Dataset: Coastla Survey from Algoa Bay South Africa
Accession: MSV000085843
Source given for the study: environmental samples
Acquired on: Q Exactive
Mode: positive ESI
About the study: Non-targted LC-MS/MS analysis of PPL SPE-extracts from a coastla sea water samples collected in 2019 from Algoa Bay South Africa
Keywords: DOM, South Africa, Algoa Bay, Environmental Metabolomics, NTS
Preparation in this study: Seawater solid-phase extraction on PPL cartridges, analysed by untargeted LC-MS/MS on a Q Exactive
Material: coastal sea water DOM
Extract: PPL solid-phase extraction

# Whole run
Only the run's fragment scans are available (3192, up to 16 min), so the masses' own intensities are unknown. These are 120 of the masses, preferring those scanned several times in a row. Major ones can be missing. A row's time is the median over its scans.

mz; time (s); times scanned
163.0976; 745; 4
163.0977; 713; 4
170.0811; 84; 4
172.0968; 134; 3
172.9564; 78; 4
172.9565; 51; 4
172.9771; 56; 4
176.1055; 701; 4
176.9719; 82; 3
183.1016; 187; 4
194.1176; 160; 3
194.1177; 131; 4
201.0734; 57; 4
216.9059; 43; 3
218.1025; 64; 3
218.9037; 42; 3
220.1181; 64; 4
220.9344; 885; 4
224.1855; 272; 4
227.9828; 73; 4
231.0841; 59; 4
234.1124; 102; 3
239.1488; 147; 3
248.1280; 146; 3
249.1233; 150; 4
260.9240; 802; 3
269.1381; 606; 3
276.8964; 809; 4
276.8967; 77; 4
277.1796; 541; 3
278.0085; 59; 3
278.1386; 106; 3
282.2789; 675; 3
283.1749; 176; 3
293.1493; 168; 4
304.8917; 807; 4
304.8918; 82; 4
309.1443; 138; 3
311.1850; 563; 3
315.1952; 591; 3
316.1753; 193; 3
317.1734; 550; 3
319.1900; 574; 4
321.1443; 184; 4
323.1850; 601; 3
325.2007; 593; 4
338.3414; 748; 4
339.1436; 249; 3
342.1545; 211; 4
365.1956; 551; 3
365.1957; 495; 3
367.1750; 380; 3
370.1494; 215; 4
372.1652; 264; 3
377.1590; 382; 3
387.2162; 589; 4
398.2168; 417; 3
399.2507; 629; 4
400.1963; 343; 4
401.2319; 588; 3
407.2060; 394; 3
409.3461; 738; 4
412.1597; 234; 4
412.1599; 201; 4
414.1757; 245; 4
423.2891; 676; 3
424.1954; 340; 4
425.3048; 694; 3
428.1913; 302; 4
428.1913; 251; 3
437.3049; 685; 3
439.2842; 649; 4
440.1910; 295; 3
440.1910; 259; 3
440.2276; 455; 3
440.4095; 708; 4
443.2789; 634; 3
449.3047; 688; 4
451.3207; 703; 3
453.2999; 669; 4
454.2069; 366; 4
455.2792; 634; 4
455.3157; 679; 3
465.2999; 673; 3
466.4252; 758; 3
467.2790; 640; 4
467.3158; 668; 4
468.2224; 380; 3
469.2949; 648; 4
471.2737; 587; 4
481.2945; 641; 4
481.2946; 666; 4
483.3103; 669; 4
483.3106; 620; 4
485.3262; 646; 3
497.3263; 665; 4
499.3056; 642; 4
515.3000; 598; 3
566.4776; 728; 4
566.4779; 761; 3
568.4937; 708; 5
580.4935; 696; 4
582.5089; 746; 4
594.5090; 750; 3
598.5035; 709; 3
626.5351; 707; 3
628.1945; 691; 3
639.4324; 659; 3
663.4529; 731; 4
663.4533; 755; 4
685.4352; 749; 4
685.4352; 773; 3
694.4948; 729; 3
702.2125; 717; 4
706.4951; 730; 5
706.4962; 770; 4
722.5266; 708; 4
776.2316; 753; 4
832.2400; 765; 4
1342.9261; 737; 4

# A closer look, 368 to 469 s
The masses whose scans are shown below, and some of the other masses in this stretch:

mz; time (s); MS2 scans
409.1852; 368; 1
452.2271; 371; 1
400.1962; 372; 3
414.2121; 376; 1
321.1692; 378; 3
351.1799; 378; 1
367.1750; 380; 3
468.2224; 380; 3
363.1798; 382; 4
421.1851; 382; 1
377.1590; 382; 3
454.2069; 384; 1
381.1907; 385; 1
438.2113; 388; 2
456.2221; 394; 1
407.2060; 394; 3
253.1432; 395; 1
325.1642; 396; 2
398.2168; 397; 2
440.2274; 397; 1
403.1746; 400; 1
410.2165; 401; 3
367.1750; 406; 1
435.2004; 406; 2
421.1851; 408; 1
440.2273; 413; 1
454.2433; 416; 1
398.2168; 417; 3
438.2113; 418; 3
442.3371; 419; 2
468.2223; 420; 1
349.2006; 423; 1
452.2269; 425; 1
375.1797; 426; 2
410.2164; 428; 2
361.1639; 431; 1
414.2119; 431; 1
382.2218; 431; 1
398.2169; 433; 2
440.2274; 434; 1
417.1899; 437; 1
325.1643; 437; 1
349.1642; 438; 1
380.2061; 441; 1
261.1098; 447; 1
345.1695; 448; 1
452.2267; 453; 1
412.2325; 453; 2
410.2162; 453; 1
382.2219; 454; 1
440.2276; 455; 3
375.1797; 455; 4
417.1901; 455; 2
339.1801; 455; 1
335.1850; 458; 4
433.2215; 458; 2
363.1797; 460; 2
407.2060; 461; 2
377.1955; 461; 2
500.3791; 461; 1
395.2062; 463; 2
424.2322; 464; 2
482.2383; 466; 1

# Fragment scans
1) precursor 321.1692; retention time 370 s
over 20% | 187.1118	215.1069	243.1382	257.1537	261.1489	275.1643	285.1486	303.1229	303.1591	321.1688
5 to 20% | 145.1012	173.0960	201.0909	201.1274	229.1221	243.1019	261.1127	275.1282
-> The ion is C18H25O5+.
Fragment ions:
201.0909 = C13H13O2+ (loss of C5H12O3)
201.1274 = C14H17O+ (loss of C4H8O4)
215.1069 = C14H15O2+ (loss of C4H10O3)
229.1221 = C15H17O2+ (loss of C3H8O3)
243.1019 = C15H15O3+
243.1382 = C16H19O2+ (loss of C2H6O3)
257.1537 = C17H21O2+ (loss of CH2O2 + H2O)
261.1127 = C15H17O4+ (loss of C3H8O)
261.1489 = C16H21O3+ (loss of C2H4O2)
275.1282 = C16H19O4+ (loss of C2H6O)
275.1643 = C17H23O3+ (loss of CH2O2)
285.1486 = C18H21O3+ (loss of 2 H2O)
303.1591 = C18H23O4+ (loss of H2O)
321.1688 = C18H25O5+ (precursor)

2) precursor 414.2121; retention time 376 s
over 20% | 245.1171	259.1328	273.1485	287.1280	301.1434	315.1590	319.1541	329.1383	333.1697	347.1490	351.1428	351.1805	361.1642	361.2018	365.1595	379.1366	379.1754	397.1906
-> Likely formula C20H28O8 ([M+NH4]+, ion C20H32NO8+).
Fragment ions:
273.1485 = C17H21O3+
287.1280 = C17H19O4+
301.1434 = C18H21O4+
315.1590 = C19H23O4+
319.1541 = C18H23O5+
329.1383 = C19H21O5+
333.1697 = C19H25O5+
347.1490 = C19H23O6+
351.1805 = C19H27O6+ (loss of CH5NO2)
361.1642 = C20H25O6+ (loss of 2 H2O + NH3)
365.1595 = C19H25O7+
379.1754 = C20H27O7+ (loss of H2O + NH3)

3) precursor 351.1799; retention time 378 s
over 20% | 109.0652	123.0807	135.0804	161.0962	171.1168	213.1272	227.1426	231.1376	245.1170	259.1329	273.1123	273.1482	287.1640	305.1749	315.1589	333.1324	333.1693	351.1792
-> The ion is C19H27O6+.
Fragment ions:
109.0652 = C7H9O+
171.1168 = C13H15+ (loss of C6H12O6)
213.1272 = C15H17O+ (loss of C4H10O5)
227.1426 = C16H19O+ (loss of C3H8O5)
231.1376 = C15H19O2+ (loss of C4H8O4)
245.1170 = C15H17O3+ (loss of C4H10O3)
259.1329 = C16H19O3+ (loss of C3H8O3)
273.1123 = C16H17O4+
273.1482 = C17H21O3+ (loss of C2H6O3)
287.1640 = C18H23O3+ (loss of CH2O2 + H2O)
305.1749 = C18H25O4+ (loss of CH2O2)
315.1589 = C19H23O4+ (loss of 2 H2O)
333.1693 = C19H25O5+ (loss of H2O)
351.1792 = C19H27O6+ (precursor)

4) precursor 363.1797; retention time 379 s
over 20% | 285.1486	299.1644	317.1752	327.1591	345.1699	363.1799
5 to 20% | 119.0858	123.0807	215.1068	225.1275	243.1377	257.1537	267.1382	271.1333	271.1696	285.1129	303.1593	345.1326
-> The ion is C20H27O6+.
Fragment ions:
119.0858 = C9H11+
215.1068 = C14H15O2+ (loss of C6H12O4)
225.1275 = C16H17O+ (loss of C4H10O5)
243.1377 = C16H19O2+ (loss of C4H8O4)
257.1537 = C17H21O2+ (loss of C3H6O4)
267.1382 = C18H19O2+
271.1333 = C17H19O3+ (loss of C3H8O3)
271.1696 = C18H23O2+ (loss of C2H4O4)
285.1129 = C17H17O4+
285.1486 = C18H21O3+ (loss of C2H6O3)
299.1644 = C19H23O3+ (loss of CH2O2 + H2O)
303.1593 = C18H23O4+ (loss of C2H4O2)
317.1752 = C19H25O4+ (loss of CH2O2)
327.1591 = C20H23O4+ (loss of 2 H2O)
345.1699 = C20H25O5+ (loss of H2O)
363.1799 = C20H27O6+ (precursor)

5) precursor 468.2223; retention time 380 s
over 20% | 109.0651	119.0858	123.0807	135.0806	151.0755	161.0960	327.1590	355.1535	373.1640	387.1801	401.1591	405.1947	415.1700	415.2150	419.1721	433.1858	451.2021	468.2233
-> Likely formula C23H30O9 ([M+NH4]+, ion C23H34NO9+).
Fragment ions:
109.0651 = C7H9O+
119.0858 = C9H11+
151.0755 = C9H11O2+
327.1590 = C20H23O4+
355.1535 = C21H23O5+
373.1640 = C21H25O6+
387.1801 = C22H27O6+
401.1591 = C22H25O7+
433.1858 = C23H29O8+ (loss of H2O + NH3)
468.2233 = C23H34NO9+ (precursor)

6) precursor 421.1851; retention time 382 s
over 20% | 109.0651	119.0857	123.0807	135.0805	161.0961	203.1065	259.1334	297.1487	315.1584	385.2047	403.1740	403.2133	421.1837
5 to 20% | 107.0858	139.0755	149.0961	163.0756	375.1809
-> The ion is C22H29O8+.
Fragment ions:
107.0858 = C8H11+
109.0651 = C7H9O+
119.0857 = C9H11+
139.0755 = C8H11O2+
163.0756 = C10H11O2+
203.1065 = C13H15O2+
259.1334 = C16H19O3+ (loss of C6H10O5)
297.1487 = C19H21O3+ (loss of C3H8O5)
315.1584 = C19H23O4+ (loss of C3H6O4)
375.1809 = C21H27O6+ (loss of CH2O2)
403.1740 = C22H27O7+ (loss of H2O)
421.1837 = C22H29O8+ (precursor)

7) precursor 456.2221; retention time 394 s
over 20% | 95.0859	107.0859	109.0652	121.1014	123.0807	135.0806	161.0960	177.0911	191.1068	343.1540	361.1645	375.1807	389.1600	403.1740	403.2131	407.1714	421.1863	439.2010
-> Likely formula C22H30O9 ([M+NH4]+, ion C22H34NO9+).
Fragment ions:
95.0859 = C7H11+
107.0859 = C8H11+
109.0652 = C7H9O+
177.0911 = C11H13O2+
191.1068 = C12H15O2+
343.1540 = C20H23O5+
361.1645 = C20H25O6+
375.1807 = C21H27O6+
389.1600 = C21H25O7+
403.1740 = C22H27O7+ (loss of 2 H2O + NH3)
421.1863 = C22H29O8+ (loss of H2O + NH3)

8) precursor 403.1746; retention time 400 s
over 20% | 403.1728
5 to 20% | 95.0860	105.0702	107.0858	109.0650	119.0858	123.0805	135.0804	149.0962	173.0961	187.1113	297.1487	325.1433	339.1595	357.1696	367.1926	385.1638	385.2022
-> The ion is C22H27O7+.
Fragment ions:
95.0860 = C7H11+
105.0702 = C8H9+
107.0858 = C8H11+
109.0650 = C7H9O+
119.0858 = C9H11+
297.1487 = C19H21O3+ (loss of C3H6O4)
325.1433 = C20H21O4+ (loss of C2H6O3)
339.1595 = C21H23O4+ (loss of CH2O2 + H2O)
357.1696 = C21H25O5+ (loss of CH2O2)
385.1638 = C22H25O6+ (loss of H2O)
403.1728 = C22H27O7+ (precursor)

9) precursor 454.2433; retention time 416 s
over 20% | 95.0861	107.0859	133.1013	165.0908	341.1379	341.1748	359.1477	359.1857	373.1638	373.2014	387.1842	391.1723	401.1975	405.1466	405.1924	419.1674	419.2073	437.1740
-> Likely formula C23H32O8 ([M+NH4]+, ion C23H36NO8+).
Fragment ions:
95.0861 = C7H11+
107.0859 = C8H11+
165.0908 = C10H13O2+
341.1379 = C20H21O5+
341.1748 = C21H25O4+
359.1857 = C21H27O5+
373.1638 = C21H25O6+
373.2014 = C22H29O5+
419.2073 = C23H31O7+ (loss of H2O + NH3)

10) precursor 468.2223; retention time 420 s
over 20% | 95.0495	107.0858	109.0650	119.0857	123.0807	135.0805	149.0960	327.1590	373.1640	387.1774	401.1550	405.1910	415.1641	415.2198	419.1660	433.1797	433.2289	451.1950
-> The ion is C23H34NO9+.
Fragment ions:
95.0495 = C6H7O+
107.0858 = C8H11+
109.0650 = C7H9O+
119.0857 = C9H11+
327.1590 = C20H23O4+
373.1640 = C21H25O6+
405.1910 = C22H29O7+ (loss of CH5NO2)
415.2198 = C20H33NO8+•
451.1950 = C23H31O9+ (loss of NH3)

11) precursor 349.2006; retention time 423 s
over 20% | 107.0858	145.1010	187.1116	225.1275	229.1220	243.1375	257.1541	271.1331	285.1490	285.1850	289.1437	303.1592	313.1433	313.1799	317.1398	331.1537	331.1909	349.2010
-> Likely formula C20H28O5 ([M+H]+, ion C20H29O5+).
Fragment ions:
107.0858 = C8H11+
229.1220 = C15H17O2+ (loss of C5H12O3)
243.1375 = C16H19O2+ (loss of C4H10O3)
257.1541 = C17H21O2+ (loss of C3H8O3)
271.1331 = C17H19O3+
285.1490 = C18H21O3+
285.1850 = C19H25O2+ (loss of CH2O2 + H2O)
289.1437 = C17H21O4+ (loss of C3H8O)
303.1592 = C18H23O4+ (loss of C2H6O)
313.1799 = C20H25O3+ (loss of 2 H2O)
331.1909 = C20H27O4+ (loss of H2O)
349.2010 = C20H29O5+ (precursor)

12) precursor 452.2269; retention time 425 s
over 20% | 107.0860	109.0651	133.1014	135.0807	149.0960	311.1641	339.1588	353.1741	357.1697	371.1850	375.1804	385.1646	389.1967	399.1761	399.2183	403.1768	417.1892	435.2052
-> Likely formula C23H30O8 ([M+NH4]+, ion C23H34NO8+).
Fragment ions:
107.0860 = C8H11+
109.0651 = C7H9O+
311.1641 = C20H23O3+
339.1588 = C21H23O4+
353.1741 = C22H25O4+
357.1697 = C21H25O5+
371.1850 = C22H27O5+
375.1804 = C21H27O6+ (loss of C2H7NO2)
385.1646 = C22H25O6+
389.1967 = C22H29O6+ (loss of CH5NO2)

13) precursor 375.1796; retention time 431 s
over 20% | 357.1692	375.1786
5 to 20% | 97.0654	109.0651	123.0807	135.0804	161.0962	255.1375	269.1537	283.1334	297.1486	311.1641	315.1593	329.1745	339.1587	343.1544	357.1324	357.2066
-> The ion is C21H27O6+. A better scan would help confirm this.
Fragment ions:
97.0654 = C6H9O+
109.0651 = C7H9O+
255.1375 = C17H19O2+ (loss of C4H8O4)
269.1537 = C18H21O2+ (loss of C3H6O4)
283.1334 = C18H19O3+ (loss of C3H8O3)
297.1486 = C19H21O3+ (loss of C2H6O3)
311.1641 = C20H23O3+ (loss of CH2O2 + H2O)
315.1593 = C19H23O4+ (loss of C2H4O2)
329.1745 = C20H25O4+ (loss of CH2O2)
339.1587 = C21H23O4+ (loss of 2 H2O)
343.1544 = C20H23O5+ (loss of CH4O)
357.1692 = C21H25O5+ (loss of H2O)
375.1786 = C21H27O6+ (precursor)

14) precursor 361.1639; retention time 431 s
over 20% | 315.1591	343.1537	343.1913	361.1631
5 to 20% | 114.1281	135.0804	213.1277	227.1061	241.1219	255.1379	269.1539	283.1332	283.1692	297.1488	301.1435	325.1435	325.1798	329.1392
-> Likely formula C20H24O6 ([M+H]+, ion C20H25O6+).
Fragment ions:
213.1277 = C15H17O+ (loss of C5H8O5)
227.1061 = C15H15O2+ (loss of C5H10O4)
241.1219 = C16H17O2+ (loss of C4H8O4)
255.1379 = C17H19O2+ (loss of C3H6O4)
269.1539 = C18H21O2+ (loss of C2H4O4)
283.1332 = C18H19O3+ (loss of C2H6O3)
283.1692 = C19H23O2+ (loss of CH2O4)
297.1488 = C19H21O3+ (loss of CH2O2 + H2O)
301.1435 = C18H21O4+ (loss of C2H4O2)
315.1591 = C19H23O4+ (loss of CH2O2)
325.1435 = C20H21O4+ (loss of 2 H2O)
329.1392 = C19H21O5+ (loss of CH4O)
343.1537 = C20H23O5+ (loss of H2O)
361.1631 = C20H25O6+ (precursor)

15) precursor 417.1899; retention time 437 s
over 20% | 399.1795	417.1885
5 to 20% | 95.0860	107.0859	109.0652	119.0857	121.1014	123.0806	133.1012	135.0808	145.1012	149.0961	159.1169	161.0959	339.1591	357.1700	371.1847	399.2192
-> Likely formula C23H28O7 ([M+H]+, ion C23H29O7+).
Fragment ions:
95.0860 = C7H11+
107.0859 = C8H11+
109.0652 = C7H9O+
119.0857 = C9H11+
339.1591 = C21H23O4+ (loss of C2H6O3)
357.1700 = C21H25O5+ (loss of C2H4O2)
371.1847 = C22H27O5+ (loss of CH2O2)
399.1795 = C23H27O6+ (loss of H2O)
417.1885 = C23H29O7+ (precursor)
Possible structures for C23H28O7 [M+H]+ (probability):
COC1=C(C)C2CC(=O)OC3CC4C(C)C=C(OC(C)=O)C(=O)C4(C)C(C1=O)C32C: 0.41
something else: 0.59

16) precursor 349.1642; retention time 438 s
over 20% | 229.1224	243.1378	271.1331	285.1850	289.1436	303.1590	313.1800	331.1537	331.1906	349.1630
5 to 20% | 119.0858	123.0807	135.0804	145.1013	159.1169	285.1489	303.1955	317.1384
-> Likely formula C19H24O6 ([M+H]+, ion C19H25O6+).
Fragment ions:
119.0858 = C9H11+
229.1224 = C15H17O2+ (loss of C4H8O4)
243.1378 = C16H19O2+ (loss of C3H6O4)
271.1331 = C17H19O3+ (loss of C2H6O3)
285.1489 = C18H21O3+ (loss of CH2O2 + H2O)
289.1436 = C17H21O4+ (loss of C2H4O2)
303.1590 = C18H23O4+ (loss of CH2O2)
317.1384 = C18H21O5+ (loss of CH4O)
331.1537 = C19H23O5+ (loss of H2O)
349.1630 = C19H25O6+ (precursor)

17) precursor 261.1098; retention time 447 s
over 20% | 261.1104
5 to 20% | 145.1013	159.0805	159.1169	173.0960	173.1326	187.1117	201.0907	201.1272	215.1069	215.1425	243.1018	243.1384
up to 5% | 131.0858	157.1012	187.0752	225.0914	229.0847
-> Tentative composition C13H18NaO4+.
Fragment ions:
131.0858 = C10H11+ (loss of C3H7NaO4)
159.0805 = C11H11O+
187.0752 = C12H11O2+
201.0907 = C13H13O2+
261.1104 = C13H18NaO4+ (precursor)

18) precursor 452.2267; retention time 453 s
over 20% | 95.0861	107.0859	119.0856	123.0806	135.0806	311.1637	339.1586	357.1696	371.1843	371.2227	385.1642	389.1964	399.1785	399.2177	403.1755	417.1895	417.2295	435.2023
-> Likely formula C23H30O8 ([M+NH4]+, ion C23H34NO8+).
Fragment ions:
95.0861 = C7H11+
107.0859 = C8H11+
119.0856 = C9H11+
311.1637 = C20H23O3+
339.1586 = C21H23O4+
357.1696 = C21H25O5+
371.1843 = C22H27O5+
385.1642 = C22H25O6+
389.1964 = C22H29O6+ (loss of CH5NO2)
403.1755 = C22H27O7+
435.2023 = C23H31O8+ (loss of NH3)

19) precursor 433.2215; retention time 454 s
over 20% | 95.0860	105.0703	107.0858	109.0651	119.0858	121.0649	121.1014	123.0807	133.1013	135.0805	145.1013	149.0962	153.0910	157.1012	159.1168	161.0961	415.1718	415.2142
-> Likely formula C24H32O7 ([M+H]+, ion C24H33O7+).
Fragment ions:
95.0860 = C7H11+
105.0703 = C8H9+
107.0858 = C8H11+
109.0651 = C7H9O+
119.0858 = C9H11+
121.0649 = C8H9O+
153.0910 = C9H13O2+
Possible structures for C24H32O7 [M+H]+ (probability):
Atranone I, CC1=CCC2C(C(C)C)=C(O)C(=O)OC2(C)CCC(C)=C2OC(=O)C3C2C1OC3(C)O: 0.21
Atranone F, CC(=O)OC1C(C)=CCC2C(C(C)C)=CC(=O)OC2(C)CCC(C)=C2OC(=O)CC21O: 0.06
something else: 0.73

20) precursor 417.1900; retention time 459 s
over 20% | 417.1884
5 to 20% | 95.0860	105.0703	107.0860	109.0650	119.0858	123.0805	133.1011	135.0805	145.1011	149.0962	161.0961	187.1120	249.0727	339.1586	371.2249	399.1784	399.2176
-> Comes out with scan 18, and together they fit one molecule, C23H30O8, as [M+NH4]+ there and [M+H-H2O]+ here. The ion is then C23H29O7+.
Fragment ions:
95.0860 = C7H11+
105.0703 = C8H9+
107.0860 = C8H11+
109.0650 = C7H9O+
119.0858 = C9H11+
339.1586 = C21H23O4+ (loss of C2H6O3)
417.1884 = C23H29O7+ (precursor)

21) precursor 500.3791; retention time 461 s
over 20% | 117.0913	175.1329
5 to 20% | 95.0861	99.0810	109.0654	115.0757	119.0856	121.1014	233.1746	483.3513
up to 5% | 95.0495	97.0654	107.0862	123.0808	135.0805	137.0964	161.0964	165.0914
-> Likely PPG (8), CC(O)COC(C)COC(C)COC(C)COC(C)COC(C)COC(C)COC(C)CO (C24H50O9, [M+NH4]+).
Fragment ions:
95.0495 = C6H7O+
95.0861 = C7H11+
97.0654 = C6H9O+
99.0810 = C6H11O+
107.0862 = C8H11+
109.0654 = C7H9O+
115.0757 = C6H11O2+
117.0913 = C6H13O2+
119.0856 = C9H11+
137.0964 = C9H13O+
165.0914 = C10H13O2+
175.1329 = C9H19O3+
233.1746 = C12H25O4+
Possible structures for C24H50O9 [M+NH4]+ (probability):
PPG (8), CC(O)COC(C)COC(C)COC(C)COC(C)COC(C)COC(C)COC(C)CO: 0.71
OCCCOCCCOCCCOCCCOCCCOCCCOCCCOCCCO: 0.05
CC(O)COC(C)COC(C)COC(C)COCC(C)OCC(C)OCC(C)OCC(C)O: 0.04
something else: 0.20

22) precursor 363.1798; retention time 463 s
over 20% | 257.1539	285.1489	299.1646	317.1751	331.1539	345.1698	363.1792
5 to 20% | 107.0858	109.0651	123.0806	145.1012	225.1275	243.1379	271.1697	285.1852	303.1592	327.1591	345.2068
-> The ion is C20H27O6+.
Fragment ions:
107.0858 = C8H11+
109.0651 = C7H9O+
225.1275 = C16H17O+ (loss of C4H10O5)
243.1379 = C16H19O2+ (loss of C4H8O4)
257.1539 = C17H21O2+ (loss of C3H6O4)
271.1697 = C18H23O2+ (loss of C2H4O4)
285.1489 = C18H21O3+ (loss of C2H6O3)
285.1852 = C19H25O2+ (loss of CH2O4)
299.1646 = C19H23O3+ (loss of CH2O2 + H2O)
303.1592 = C18H23O4+ (loss of C2H4O2)
317.1751 = C19H25O4+ (loss of CH2O2)
327.1591 = C20H23O4+ (loss of 2 H2O)
331.1539 = C19H23O5+ (loss of CH4O)
345.1698 = C20H25O5+ (loss of H2O)
363.1792 = C20H27O6+ (precursor)

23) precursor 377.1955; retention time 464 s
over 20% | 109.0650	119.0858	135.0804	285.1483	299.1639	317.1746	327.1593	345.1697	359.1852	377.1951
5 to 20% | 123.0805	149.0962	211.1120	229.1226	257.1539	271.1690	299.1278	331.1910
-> The ion is C21H29O6+.
Fragment ions:
109.0650 = C7H9O+
119.0858 = C9H11+
211.1120 = C15H15O+ (loss of C6H14O5)
229.1226 = C15H17O2+ (loss of C6H12O4)
257.1539 = C17H21O2+ (loss of C4H8O4)
271.1690 = C18H23O2+ (loss of C3H6O4)
285.1483 = C18H21O3+ (loss of C3H8O3)
299.1278 = C18H19O4+
299.1639 = C19H23O3+ (loss of C2H6O3)
317.1746 = C19H25O4+ (loss of C2H4O2)
327.1593 = C20H23O4+
331.1910 = C20H27O4+ (loss of CH2O2)
345.1697 = C20H25O5+ (loss of CH4O)
359.1852 = C21H27O5+ (loss of H2O)
377.1951 = C21H29O6+ (precursor)

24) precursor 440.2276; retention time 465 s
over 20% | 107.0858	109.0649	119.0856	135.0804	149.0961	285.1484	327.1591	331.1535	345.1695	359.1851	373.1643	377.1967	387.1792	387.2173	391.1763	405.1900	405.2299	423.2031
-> Likely formula C22H30O8 ([M+NH4]+, ion C22H34NO8+).
Fragment ions:
107.0858 = C8H11+
109.0649 = C7H9O+
119.0856 = C9H11+
327.1591 = C20H23O4+
331.1535 = C19H23O5+
345.1695 = C20H25O5+
359.1851 = C21H27O5+
373.1643 = C21H25O6+
377.1967 = C21H29O6+ (loss of CH5NO2)
387.1792 = C22H27O6+ (loss of 2 H2O + NH3)
391.1763 = C21H27O7+
405.1900 = C22H29O7+ (loss of H2O + NH3)

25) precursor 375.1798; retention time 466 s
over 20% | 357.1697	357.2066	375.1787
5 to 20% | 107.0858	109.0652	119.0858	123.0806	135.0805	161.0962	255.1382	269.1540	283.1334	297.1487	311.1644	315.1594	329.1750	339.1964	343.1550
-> The ion is C21H27O6+.
Fragment ions:
107.0858 = C8H11+
109.0652 = C7H9O+
119.0858 = C9H11+
255.1382 = C17H19O2+ (loss of C4H8O4)
269.1540 = C18H21O2+ (loss of C3H6O4)
283.1334 = C18H19O3+ (loss of C3H8O3)
297.1487 = C19H21O3+ (loss of C2H6O3)
311.1644 = C20H23O3+ (loss of CH2O2 + H2O)
315.1594 = C19H23O4+ (loss of C2H4O2)
329.1750 = C20H25O4+ (loss of CH2O2)
343.1550 = C20H23O5+ (loss of CH4O)
357.1697 = C21H25O5+ (loss of H2O)
375.1787 = C21H27O6+ (precursor)

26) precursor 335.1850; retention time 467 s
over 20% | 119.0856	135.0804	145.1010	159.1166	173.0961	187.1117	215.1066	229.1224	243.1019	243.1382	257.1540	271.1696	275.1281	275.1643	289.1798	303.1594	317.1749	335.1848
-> The ion is C19H27O5+.
Fragment ions:
119.0856 = C9H11+
215.1066 = C14H15O2+ (loss of C5H12O3)
229.1224 = C15H17O2+ (loss of C4H10O3)
243.1382 = C16H19O2+ (loss of C3H8O3)
257.1540 = C17H21O2+ (loss of C2H6O3)
271.1696 = C18H23O2+ (loss of CH2O2 + H2O)
275.1281 = C16H19O4+ (loss of C3H8O)
275.1643 = C17H23O3+ (loss of C2H4O2)
289.1798 = C18H25O3+ (loss of CH2O2)
303.1594 = C18H23O4+ (loss of CH4O)
317.1749 = C19H25O4+ (loss of H2O)
335.1848 = C19H27O5+ (precursor)

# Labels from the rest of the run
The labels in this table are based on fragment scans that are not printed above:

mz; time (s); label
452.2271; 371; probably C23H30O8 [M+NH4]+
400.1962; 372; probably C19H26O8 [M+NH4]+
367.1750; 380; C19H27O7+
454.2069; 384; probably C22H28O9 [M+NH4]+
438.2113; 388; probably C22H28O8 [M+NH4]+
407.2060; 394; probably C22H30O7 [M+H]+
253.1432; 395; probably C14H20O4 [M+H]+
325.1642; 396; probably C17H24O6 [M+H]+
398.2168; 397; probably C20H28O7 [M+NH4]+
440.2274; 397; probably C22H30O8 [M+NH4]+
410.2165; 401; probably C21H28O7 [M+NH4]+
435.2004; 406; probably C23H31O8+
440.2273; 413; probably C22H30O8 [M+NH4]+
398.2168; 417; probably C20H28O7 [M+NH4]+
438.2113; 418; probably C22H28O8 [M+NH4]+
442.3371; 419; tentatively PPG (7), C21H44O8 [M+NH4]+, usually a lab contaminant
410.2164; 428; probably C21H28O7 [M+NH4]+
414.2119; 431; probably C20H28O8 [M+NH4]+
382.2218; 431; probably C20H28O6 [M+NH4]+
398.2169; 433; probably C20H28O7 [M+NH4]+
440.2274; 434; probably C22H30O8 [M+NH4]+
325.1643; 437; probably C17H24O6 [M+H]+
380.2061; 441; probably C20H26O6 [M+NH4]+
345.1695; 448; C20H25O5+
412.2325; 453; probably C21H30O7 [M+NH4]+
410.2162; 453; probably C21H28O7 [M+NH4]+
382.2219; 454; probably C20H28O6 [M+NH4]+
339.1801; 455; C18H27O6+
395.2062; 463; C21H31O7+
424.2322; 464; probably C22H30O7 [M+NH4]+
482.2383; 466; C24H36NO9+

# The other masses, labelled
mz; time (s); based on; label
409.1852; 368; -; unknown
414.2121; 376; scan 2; probably C20H28O8 [M+NH4]+
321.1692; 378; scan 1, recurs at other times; C18H25O5+ (perhaps background, or a peak's tail)
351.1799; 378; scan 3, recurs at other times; C19H27O6+ (perhaps background, or a peak's tail)
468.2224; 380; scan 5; probably C23H30O9 [M+NH4]+
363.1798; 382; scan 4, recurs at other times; C20H27O6+ (perhaps background, or a peak's tail)
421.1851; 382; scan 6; C22H29O8+
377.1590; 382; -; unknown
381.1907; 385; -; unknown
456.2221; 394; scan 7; probably C22H30O9 [M+NH4]+
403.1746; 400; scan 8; C22H27O7+
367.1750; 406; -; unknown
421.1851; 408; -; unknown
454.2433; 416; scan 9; probably C23H32O8 [M+NH4]+
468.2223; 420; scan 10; C23H34NO9+
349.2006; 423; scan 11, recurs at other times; probably C20H28O5 [M+H]+ (perhaps background, or a peak's tail)
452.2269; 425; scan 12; probably C23H30O8 [M+NH4]+
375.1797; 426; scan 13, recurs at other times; probably C21H27O6+ (perhaps background, or a peak's tail)
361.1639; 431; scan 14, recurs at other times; probably C20H24O6 [M+H]+ (perhaps background, or a peak's tail)
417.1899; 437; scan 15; probably C23H28O7 [M+H]+
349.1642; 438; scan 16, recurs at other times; probably C19H24O6 [M+H]+ (perhaps background, or a peak's tail)
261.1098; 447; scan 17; tentatively C13H18NaO4+
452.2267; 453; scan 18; probably C23H30O8 [M+NH4]+
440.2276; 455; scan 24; probably C22H30O8 [M+NH4]+
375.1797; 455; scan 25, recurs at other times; C21H27O6+ (perhaps background, or a peak's tail)
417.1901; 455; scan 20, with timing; probably [M+H-H2O]+ of the molecule that gives 452.2267 (C23H30O8)
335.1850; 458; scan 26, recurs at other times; C19H27O5+ (perhaps background, or a peak's tail)
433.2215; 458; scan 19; probably C24H32O7 [M+H]+
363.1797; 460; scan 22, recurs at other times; C20H27O6+ (perhaps background, or a peak's tail)
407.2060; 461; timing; probably [M+H]+ of the molecule that gives 424.2322 (C22H30O7)
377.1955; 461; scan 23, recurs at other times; C21H29O6+ (perhaps background, or a peak's tail)
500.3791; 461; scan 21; likely PPG (8), C24H50O9 [M+NH4]+, usually a lab contaminant

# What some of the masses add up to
- At 453 s, 2 masses probably come from one molecule, C23H30O8: 452.2267 [M+NH4]+ and 417.1901 [M+H-H2O]+.
- At 464 s, 2 masses probably come from one molecule, C22H30O7: 424.2322 [M+NH4]+ and 407.2060 [M+H]+.